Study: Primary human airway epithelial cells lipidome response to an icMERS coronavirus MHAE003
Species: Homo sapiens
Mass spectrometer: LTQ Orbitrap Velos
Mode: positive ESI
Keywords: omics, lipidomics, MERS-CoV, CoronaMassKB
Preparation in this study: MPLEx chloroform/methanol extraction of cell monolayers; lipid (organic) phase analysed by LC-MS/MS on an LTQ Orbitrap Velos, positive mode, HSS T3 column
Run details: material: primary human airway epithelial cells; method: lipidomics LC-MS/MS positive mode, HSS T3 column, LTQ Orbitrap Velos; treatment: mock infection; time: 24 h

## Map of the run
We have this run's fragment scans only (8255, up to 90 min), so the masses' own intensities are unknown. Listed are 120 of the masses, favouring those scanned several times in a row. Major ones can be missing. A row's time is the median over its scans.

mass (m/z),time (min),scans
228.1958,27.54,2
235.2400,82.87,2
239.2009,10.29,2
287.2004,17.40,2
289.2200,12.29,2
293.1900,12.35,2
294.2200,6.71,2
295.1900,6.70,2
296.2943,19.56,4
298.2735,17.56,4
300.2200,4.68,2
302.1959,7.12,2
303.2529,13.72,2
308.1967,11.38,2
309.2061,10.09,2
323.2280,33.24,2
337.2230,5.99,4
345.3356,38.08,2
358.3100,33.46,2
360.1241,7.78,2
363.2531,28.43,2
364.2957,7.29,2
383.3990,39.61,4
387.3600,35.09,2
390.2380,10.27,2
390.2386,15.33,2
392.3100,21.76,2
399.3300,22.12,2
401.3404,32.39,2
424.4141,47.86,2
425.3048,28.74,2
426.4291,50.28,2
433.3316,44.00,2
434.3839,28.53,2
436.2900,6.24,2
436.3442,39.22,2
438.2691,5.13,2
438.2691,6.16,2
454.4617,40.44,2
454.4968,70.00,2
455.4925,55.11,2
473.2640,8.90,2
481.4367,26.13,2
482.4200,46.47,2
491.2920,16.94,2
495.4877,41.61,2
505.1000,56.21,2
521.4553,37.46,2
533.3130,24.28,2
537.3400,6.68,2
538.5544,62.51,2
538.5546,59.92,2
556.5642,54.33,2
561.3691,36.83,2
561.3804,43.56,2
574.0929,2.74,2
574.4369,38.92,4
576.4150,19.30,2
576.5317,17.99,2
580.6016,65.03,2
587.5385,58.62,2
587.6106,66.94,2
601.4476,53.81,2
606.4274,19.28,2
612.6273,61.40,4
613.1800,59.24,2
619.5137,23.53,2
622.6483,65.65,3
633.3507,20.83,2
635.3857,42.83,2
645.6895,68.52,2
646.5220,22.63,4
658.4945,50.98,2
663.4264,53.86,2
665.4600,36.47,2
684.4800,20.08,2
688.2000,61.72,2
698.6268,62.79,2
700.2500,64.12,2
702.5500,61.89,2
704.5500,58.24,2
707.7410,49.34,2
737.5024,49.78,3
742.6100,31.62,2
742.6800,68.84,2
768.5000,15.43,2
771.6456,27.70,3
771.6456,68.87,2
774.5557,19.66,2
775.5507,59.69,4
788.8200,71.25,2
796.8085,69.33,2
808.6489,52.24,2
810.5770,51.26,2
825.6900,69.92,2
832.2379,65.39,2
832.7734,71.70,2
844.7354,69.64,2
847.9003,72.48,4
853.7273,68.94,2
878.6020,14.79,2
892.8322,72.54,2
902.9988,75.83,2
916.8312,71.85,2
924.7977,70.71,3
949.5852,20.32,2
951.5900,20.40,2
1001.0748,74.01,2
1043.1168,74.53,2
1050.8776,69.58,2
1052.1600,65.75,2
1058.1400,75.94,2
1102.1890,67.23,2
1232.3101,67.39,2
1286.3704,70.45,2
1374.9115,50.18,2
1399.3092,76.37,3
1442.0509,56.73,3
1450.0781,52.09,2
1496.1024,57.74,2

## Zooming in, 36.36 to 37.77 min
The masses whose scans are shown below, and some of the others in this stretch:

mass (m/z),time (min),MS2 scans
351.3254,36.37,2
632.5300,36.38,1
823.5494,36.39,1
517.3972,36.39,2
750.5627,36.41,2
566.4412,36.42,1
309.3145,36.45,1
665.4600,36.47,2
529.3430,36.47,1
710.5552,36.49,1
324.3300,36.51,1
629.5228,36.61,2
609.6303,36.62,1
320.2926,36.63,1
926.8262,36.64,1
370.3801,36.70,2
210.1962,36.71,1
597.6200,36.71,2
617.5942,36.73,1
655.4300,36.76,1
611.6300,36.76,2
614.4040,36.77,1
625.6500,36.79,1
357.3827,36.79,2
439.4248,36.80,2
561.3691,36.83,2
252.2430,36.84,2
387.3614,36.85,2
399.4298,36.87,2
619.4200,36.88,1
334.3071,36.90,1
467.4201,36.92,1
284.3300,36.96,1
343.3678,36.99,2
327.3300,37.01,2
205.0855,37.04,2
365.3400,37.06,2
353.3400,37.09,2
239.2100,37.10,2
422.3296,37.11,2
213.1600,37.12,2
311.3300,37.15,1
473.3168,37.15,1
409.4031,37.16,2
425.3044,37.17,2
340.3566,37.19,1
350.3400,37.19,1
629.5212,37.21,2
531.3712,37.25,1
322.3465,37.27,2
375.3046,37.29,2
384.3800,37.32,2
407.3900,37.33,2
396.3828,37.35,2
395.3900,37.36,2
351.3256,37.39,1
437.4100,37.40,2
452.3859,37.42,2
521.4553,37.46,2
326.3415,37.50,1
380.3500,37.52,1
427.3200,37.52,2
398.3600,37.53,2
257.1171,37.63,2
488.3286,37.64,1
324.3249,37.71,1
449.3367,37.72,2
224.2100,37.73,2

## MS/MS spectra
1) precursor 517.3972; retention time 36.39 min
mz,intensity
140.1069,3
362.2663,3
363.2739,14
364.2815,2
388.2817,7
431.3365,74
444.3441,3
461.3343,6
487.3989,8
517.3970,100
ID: Ranked ion formulas (unconfirmed): C26H53N4O6+, score 0.08. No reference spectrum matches.

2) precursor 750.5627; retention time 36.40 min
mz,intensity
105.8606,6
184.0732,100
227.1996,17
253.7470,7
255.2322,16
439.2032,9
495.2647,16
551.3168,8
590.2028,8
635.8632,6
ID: The ion is C40H81NO9P+. (p = 0.94). Likely class: Glycerophospholipids.
Annotated peaks:
- 184.0732 = C5H15NO4P+
- 227.1996 = C14H27O2+
- 255.2322 = C16H31O2+

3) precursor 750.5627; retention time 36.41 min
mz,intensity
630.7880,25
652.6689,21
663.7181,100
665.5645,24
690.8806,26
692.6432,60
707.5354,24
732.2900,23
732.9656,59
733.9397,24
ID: Tentative composition C40H81NO9P+. Some main peaks are unassigned, so the spectrum may be mixed.

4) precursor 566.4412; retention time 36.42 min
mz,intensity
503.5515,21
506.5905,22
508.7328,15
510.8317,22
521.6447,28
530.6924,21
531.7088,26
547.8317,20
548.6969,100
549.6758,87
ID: Tentative composition C33H60NO6+. A better scan would help confirm this. Some main peaks are unassigned, so the spectrum may be mixed.

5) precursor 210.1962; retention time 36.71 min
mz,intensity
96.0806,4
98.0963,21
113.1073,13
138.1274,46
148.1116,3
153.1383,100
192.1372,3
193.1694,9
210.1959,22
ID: Likely formula C12H23N3 ([M+H]+, ion C12H24N3+). (p = 0.85).
Annotated peaks:
- 98.0963 = C6H12N+ (loss of C6H12N2)
- 113.1073 = C6H13N2+ (loss of C6H11N)
- 138.1274 = C9H16N+ (loss of C3H8N2)
- 153.1383 = C9H17N2+ (loss of C3H7N)
- 193.1694 = C12H21N2+ (loss of NH3)
- 210.1959 = precursor

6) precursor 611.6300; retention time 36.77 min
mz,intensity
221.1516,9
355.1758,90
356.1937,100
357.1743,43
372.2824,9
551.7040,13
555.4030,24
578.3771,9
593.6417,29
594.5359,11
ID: Likely siloxane background ion. A better scan would help confirm this. (p = 0.93)

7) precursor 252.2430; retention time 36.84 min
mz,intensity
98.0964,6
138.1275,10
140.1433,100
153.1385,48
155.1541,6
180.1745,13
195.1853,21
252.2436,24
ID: Likely formula C15H29N3 ([M+H]+, ion C15H30N3+). (p = 0.98).
Annotated peaks:
- 98.0964 = C6H12N+ (loss of C9H18N2)
- 138.1275 = C9H16N+ (loss of C6H14N2)
- 140.1433 = C9H18N+ (loss of C6H12N2)
- 153.1385 = C9H17N2+ (loss of C6H13N)
- 155.1541 = C9H19N2+ (loss of C6H11N)
- 180.1745 = C12H22N+ (loss of C3H8N2)
- 195.1853 = C12H23N2+ (loss of C3H7N)
- 252.2436 = precursor

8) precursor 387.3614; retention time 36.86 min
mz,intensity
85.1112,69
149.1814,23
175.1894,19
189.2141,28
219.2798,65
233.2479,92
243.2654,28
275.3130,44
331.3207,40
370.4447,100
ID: The ion is C27H47O+. A better scan would help confirm this. Some main peaks are unassigned, so the spectrum may be mixed.

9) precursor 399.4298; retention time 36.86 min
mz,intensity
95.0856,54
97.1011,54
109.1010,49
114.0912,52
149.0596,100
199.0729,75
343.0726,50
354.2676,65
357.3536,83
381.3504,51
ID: By mass alone: 109.1010 C8H13+, 97.1011 C7H13+, 95.0856 C7H11+. No confident formula. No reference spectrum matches.

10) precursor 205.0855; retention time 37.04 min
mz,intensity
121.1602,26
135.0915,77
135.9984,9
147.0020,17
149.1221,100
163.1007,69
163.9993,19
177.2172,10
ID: The ion is C12H13O3+. A better scan would help confirm this. Some main peaks are unassigned, so the spectrum may be mixed.

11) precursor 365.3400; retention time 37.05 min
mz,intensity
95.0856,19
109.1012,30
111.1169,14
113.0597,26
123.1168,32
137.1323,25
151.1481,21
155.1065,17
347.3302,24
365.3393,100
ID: The ion is C24H45O2+. (p = 0.96).
Annotated peaks:
- 95.0856 = C7H11+
- 109.1012 = C8H13+
- 111.1169 = C8H15+
- 113.0597 = C6H9O2+
- 123.1168 = C9H15+
- 137.1323 = C10H17+
- 151.1481 = C11H19+
- 155.1065 = C9H15O2+
- 347.3302 = C24H43O+ (loss of H2O)
- 365.3393 = precursor

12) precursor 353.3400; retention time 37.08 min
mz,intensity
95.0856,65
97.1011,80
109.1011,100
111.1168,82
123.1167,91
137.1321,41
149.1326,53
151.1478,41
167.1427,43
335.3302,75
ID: Likely formula C23H44O2 ([M+H]+, ion C23H45O2+). (p = 0.90).
Annotated peaks:
- 95.0856 = C7H11+
- 97.1011 = C7H13+
- 109.1011 = C8H13+
- 111.1168 = C8H15+
- 123.1167 = C9H15+
- 137.1321 = C10H17+
- 149.1326 = C11H17+
- 151.1478 = C11H19+
- 167.1427 = C11H19O+ (loss of C12H26O)
- 335.3302 = C23H43O+ (loss of H2O)

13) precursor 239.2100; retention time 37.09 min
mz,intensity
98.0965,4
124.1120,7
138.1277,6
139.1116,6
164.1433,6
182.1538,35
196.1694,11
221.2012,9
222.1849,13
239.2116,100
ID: The ion is C14H27N2O+. (p = 0.95).
Annotated peaks:
- 98.0965 = C6H12N+ (loss of C8H15NO)
- 124.1120 = C8H14N+ (loss of C6H13NO)
- 138.1277 = C9H16N+ (loss of C5H11NO)
- 139.1116 = C9H15O+ (loss of C5H12N2)
- 164.1433 = C11H18N+ (loss of C3H9NO)
- 182.1538 = C11H20NO+ (loss of C3H7N)
- 196.1694 = C12H22NO+ (loss of C2H5N)
- 221.2012 = C14H25N2+ (loss of H2O)
- 222.1849 = C14H24NO+ (loss of NH3)
- 239.2116 = precursor

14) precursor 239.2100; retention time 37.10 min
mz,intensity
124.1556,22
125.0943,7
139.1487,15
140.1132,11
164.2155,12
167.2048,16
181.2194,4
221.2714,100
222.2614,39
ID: The ion is C14H27N2O+. A better scan would help confirm this. Some main peaks are unassigned, so the spectrum may be mixed.

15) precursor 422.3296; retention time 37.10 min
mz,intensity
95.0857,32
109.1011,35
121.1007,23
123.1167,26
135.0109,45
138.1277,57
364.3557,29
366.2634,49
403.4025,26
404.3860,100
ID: By mass alone: 138.1277 C9H16N+, 123.1167 C9H15+, 121.1007 C9H13+, 109.1011 C8H13+, 95.0857 C7H11+. No confident formula. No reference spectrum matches.

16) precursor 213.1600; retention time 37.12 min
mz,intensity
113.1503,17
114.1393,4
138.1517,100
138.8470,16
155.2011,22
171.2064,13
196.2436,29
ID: The ion is C11H21N2O2+. A better scan would help confirm this. Some main peaks are unassigned, so the spectrum may be mixed.

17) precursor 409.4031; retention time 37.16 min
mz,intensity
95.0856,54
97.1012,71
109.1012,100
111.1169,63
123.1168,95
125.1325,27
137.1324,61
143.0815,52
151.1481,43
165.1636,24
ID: Likely formula C27H52O2 ([M+H]+, ion C27H53O2+). (p = 0.93).
Annotated peaks:
- 95.0856 = C7H11+
- 97.1012 = C7H13+
- 109.1012 = C8H13+
- 111.1169 = C8H15+
- 123.1168 = C9H15+
- 125.1325 = C9H17+
- 137.1324 = C10H17+
- 151.1481 = C11H19+
- 165.1636 = C12H21+

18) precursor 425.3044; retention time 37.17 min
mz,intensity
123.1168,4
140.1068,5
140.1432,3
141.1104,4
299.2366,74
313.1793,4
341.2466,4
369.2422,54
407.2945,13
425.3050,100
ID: The ion is C28H41O3+. (p = 0.94).
Annotated peaks:
- 123.1168 = C9H15+
- 299.2366 = C21H31O+ (loss of C7H10O2)
- 313.1793 = C20H25O3+ (loss of C8H16)
- 341.2466 = C23H33O2+ (loss of C5H8O)
- 369.2422 = C24H33O3+ (loss of C4H8)
- 407.2945 = C28H39O2+ (loss of H2O)
- 425.3050 = precursor

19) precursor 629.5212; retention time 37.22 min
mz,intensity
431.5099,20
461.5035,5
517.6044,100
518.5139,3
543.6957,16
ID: Likely inorganic or metal-containing ion. A better scan would help confirm this. (p = 0.78)

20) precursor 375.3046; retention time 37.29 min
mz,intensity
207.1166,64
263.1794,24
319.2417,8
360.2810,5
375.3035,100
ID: Tentative composition C28H39+. (p = 0.75).
Annotated peaks:
- 207.1166 = C16H15+ (loss of C12H24)
- 263.1794 = C20H23+ (loss of C8H16)
- 319.2417 = C24H31+ (loss of C4H8)
- 375.3035 = precursor

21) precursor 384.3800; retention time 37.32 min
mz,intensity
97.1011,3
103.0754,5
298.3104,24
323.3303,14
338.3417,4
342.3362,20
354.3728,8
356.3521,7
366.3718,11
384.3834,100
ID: Tentative composition C24H50NO2+. (p = 0.79).
Annotated peaks:
- 97.1011 = C7H13+
- 103.0754 = C5H11O2+
- 298.3104 = C19H40NO+ (loss of C5H10O)
- 323.3303 = C22H43O+ (loss of C2H7NO)
- 338.3417 = C22H44NO+ (loss of C2H6O)
- 342.3362 = C21H44NO2+ (loss of C3H6)
- 354.3728 = C23H48NO+ (loss of CH2O)
- 356.3521 = C22H46NO2+ (loss of C2H4)
- 366.3718 = C24H48NO+ (loss of H2O)
- 384.3834 = precursor

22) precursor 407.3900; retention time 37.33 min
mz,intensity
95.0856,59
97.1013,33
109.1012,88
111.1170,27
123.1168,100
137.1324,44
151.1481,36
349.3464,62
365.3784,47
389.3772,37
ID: Likely formula C27H50O2 ([M+H]+, ion C27H51O2+). (p = 0.90).
Annotated peaks:
- 95.0856 = C7H11+
- 97.1013 = C7H13+
- 109.1012 = C8H13+
- 111.1170 = C8H15+
- 123.1168 = C9H15+
- 137.1324 = C10H17+
- 151.1481 = C11H19+
- 349.3464 = C24H45O+ (loss of C3H6O)
- 365.3784 = C25H49O+ (loss of C2H2O)
- 389.3772 = C27H49O+ (loss of H2O)

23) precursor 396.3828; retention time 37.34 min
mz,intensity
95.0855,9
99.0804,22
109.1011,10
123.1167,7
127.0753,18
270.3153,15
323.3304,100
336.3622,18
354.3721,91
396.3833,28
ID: Likely formula C25H49NO2 ([M+H]+, ion C25H50NO2+). (p = 0.79).
Annotated peaks:
- 95.0855 = C7H11+
- 99.0804 = C6H11O+
- 109.1011 = C8H13+
- 123.1167 = C9H15+
- 127.0753 = C7H11O2+
- 270.3153 = C18H40N+ (loss of C7H10O2)
- 323.3304 = C22H43O+ (loss of C3H7NO)
- 336.3622 = C23H46N+ (loss of C2H4O2)
- 354.3721 = C23H48NO+ (loss of C2H2O)
- 396.3833 = precursor

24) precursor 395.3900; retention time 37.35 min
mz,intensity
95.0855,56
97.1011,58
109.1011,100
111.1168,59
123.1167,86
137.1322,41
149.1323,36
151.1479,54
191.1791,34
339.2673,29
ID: Likely formula C26H50O2 ([M+H]+, ion C26H51O2+). (p = 0.80).
Annotated peaks:
- 95.0855 = C7H11+
- 97.1011 = C7H13+
- 109.1011 = C8H13+
- 111.1168 = C8H15+
- 123.1167 = C9H15+
- 137.1322 = C10H17+
- 149.1323 = C11H17+
- 151.1479 = C11H19+
- 191.1791 = C14H23+

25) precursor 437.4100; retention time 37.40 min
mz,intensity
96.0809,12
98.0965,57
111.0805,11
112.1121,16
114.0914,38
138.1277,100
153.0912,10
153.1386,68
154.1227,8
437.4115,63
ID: Tentative composition C27H53N2O2+. (p = 0.56).
Annotated peaks:
- 96.0809 = C6H10N+
- 98.0965 = C6H12N+
- 111.0805 = C7H11O+
- 112.1121 = C7H14N+
- 114.0914 = C6H12NO+
- 138.1277 = C9H16N+
- 153.0912 = C9H13O2+
- 153.1386 = C9H17N2+
- 154.1227 = C9H16NO+
- 437.4115 = precursor

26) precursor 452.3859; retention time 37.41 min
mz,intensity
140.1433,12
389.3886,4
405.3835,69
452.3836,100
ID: By mass alone: 140.1433 C9H18N+. Ranked ion formulas (unconfirmed): C26H50N3O3+, score 0.08. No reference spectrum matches.

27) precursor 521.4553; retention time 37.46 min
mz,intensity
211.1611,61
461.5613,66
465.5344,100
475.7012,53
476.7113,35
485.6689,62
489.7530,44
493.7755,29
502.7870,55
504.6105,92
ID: The ion is C33H61O4+. A better scan would help confirm this.

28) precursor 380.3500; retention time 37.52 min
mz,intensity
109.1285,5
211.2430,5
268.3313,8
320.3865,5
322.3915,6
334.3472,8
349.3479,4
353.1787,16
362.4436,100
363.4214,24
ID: Tentative composition C24H46NO2+. Another ion of the same compound would help confirm this. Some main peaks are unassigned, so the spectrum may be mixed.

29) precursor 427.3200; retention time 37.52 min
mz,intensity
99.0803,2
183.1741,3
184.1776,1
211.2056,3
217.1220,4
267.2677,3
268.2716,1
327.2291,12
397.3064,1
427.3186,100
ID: No confident formula. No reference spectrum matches.

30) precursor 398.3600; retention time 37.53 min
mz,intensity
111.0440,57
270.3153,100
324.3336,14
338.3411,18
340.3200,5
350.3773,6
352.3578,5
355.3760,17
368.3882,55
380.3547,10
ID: [M+H]+ of C24H47NO3; a weak lead is 6-(octadecylamino)-6-oxohexanoic acid, CCCCCCCCCCCCCCCCCCNC(=O)CCCCC(=O)O or something close to it. (p = 0.50).
Ranked candidates for C24H47NO3 [M+H]+:
- 0.25 6-(octadecylamino)-6-oxohexanoic acid, CCCCCCCCCCCCCCCCCCNC(=O)CCCCC(=O)O
- 0.03 CCCCCCCCCCCCCCCCCCNC(CCC(C)=O)C(=O)O (in silico)
- 0.72 something else
Annotated peaks:
- 111.0440 = C6H7O2+
- 270.3153 = C18H40N+ (loss of C6H8O3)
- 338.3411 = C22H44NO+ (loss of C2H4O2)
- 340.3200 = C21H42NO2+ (loss of C3H6O)
- 352.3578 = C23H46NO+ (loss of CH2O2)

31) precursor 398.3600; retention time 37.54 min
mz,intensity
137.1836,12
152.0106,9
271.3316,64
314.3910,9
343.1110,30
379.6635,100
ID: The ion is C24H48NO3+. A better scan would help confirm this. Some main peaks are unassigned, so the spectrum may be mixed.

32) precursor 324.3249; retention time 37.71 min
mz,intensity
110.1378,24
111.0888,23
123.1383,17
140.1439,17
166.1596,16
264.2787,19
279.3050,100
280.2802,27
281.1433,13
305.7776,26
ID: Tentative composition C21H42NO+.

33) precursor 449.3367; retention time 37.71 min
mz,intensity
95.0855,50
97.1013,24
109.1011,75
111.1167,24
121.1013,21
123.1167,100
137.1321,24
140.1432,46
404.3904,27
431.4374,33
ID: By mass alone: 140.1432 C9H18N+, 137.1321 C10H17+, 123.1167 C9H15+, 121.1013 C9H13+, 111.1167 C8H15+, 109.1011 C8H13+, 97.1013 C7H13+, 95.0855 C7H11+. Ranked ion formulas (unconfirmed): C26H45N2O4+, score 0.44. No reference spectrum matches.

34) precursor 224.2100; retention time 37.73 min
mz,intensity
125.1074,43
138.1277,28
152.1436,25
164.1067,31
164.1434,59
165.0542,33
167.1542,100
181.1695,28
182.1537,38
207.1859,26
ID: Tentative composition C13H26N3+. The call may need more than this one scan. (p = 0.73).
Annotated peaks:
- 125.1074 = C7H13N2+ (loss of C6H13N)
- 138.1277 = C9H16N+ (loss of C4H10N2)
- 152.1436 = C10H18N+ (loss of C3H8N2)
- 164.1434 = C11H18N+ (loss of C2H8N2)
- 167.1542 = C10H19N2+ (loss of C3H7N)
- 181.1695 = C11H21N2+ (loss of C2H5N)
- 207.1859 = C13H23N2+ (loss of NH3)

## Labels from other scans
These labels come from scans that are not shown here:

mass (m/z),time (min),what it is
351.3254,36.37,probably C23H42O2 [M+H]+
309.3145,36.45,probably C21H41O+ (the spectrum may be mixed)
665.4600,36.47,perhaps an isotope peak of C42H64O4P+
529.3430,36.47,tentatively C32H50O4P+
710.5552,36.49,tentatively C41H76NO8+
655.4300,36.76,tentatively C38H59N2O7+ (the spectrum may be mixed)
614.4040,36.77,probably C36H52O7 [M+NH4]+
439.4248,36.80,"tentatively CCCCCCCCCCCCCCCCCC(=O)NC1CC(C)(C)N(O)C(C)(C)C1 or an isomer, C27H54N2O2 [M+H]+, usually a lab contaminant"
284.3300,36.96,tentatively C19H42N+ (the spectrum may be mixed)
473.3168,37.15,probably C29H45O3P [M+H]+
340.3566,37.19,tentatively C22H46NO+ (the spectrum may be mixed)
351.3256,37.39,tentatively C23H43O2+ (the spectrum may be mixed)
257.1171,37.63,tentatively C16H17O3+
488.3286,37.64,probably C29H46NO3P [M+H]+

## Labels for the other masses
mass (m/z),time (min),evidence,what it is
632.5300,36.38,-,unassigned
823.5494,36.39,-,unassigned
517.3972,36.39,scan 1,unassigned
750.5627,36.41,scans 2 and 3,C40H81NO9P+
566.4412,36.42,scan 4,tentatively C33H60NO6+ (the spectrum may be mixed)
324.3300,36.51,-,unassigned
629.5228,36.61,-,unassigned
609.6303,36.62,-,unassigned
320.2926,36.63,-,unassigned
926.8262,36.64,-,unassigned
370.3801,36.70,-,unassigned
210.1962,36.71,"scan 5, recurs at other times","probably C12H23N3 [M+H]+ (perhaps background, or a peak's tail)"
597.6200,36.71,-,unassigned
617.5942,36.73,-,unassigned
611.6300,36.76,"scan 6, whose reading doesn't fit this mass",unassigned
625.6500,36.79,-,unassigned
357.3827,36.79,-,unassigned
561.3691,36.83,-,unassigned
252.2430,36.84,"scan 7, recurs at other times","probably C15H29N3 [M+H]+ (perhaps background, or a peak's tail)"
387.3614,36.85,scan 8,probably C27H47O+ (the spectrum may be mixed)
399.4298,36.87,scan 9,unassigned
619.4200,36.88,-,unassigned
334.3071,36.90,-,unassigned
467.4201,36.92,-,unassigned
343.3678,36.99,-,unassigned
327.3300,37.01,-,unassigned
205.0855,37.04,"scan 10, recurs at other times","probably C12H13O3+ (the spectrum may be mixed) (perhaps background, or a peak's tail)"
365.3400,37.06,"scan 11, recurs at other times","C24H45O2+ (perhaps background, or a peak's tail)"
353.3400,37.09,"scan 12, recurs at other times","probably C23H44O2 [M+H]+ (perhaps background, or a peak's tail)"
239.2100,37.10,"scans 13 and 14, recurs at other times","C14H27N2O+ (perhaps background, or a peak's tail)"
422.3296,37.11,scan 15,unassigned
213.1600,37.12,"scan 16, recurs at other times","probably C11H21N2O2+ (the spectrum may be mixed) (perhaps background, or a peak's tail)"
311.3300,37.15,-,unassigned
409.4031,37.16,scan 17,probably C27H52O2 [M+H]+
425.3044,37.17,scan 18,C28H41O3+
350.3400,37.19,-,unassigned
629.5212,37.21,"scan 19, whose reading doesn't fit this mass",unassigned
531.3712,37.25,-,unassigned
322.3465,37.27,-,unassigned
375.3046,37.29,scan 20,tentatively C28H39+
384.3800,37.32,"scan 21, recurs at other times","tentatively C24H50NO2+ (perhaps background, or a peak's tail)"
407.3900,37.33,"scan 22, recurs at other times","probably C27H50O2 [M+H]+ (perhaps background, or a peak's tail)"
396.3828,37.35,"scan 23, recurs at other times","probably C25H49NO2 [M+H]+ (perhaps background, or a peak's tail)"
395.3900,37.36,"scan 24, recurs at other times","probably C26H50O2 [M+H]+ (perhaps background, or a peak's tail)"
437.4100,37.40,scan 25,tentatively C27H53N2O2+
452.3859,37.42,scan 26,unassigned
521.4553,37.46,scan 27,probably C33H61O4+
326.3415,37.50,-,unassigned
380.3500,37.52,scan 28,tentatively C24H46NO2+ (the spectrum may be mixed)
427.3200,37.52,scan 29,unassigned
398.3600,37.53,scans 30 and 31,"tentatively 6-(octadecylamino)-6-oxohexanoic acid or an isomer, C24H47NO3 [M+H]+"
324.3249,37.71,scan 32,tentatively C21H42NO+
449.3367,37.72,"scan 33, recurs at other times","unassigned (perhaps background, or a peak's tail)"
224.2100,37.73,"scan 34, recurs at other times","tentatively C13H26N3+ (perhaps background, or a peak's tail)"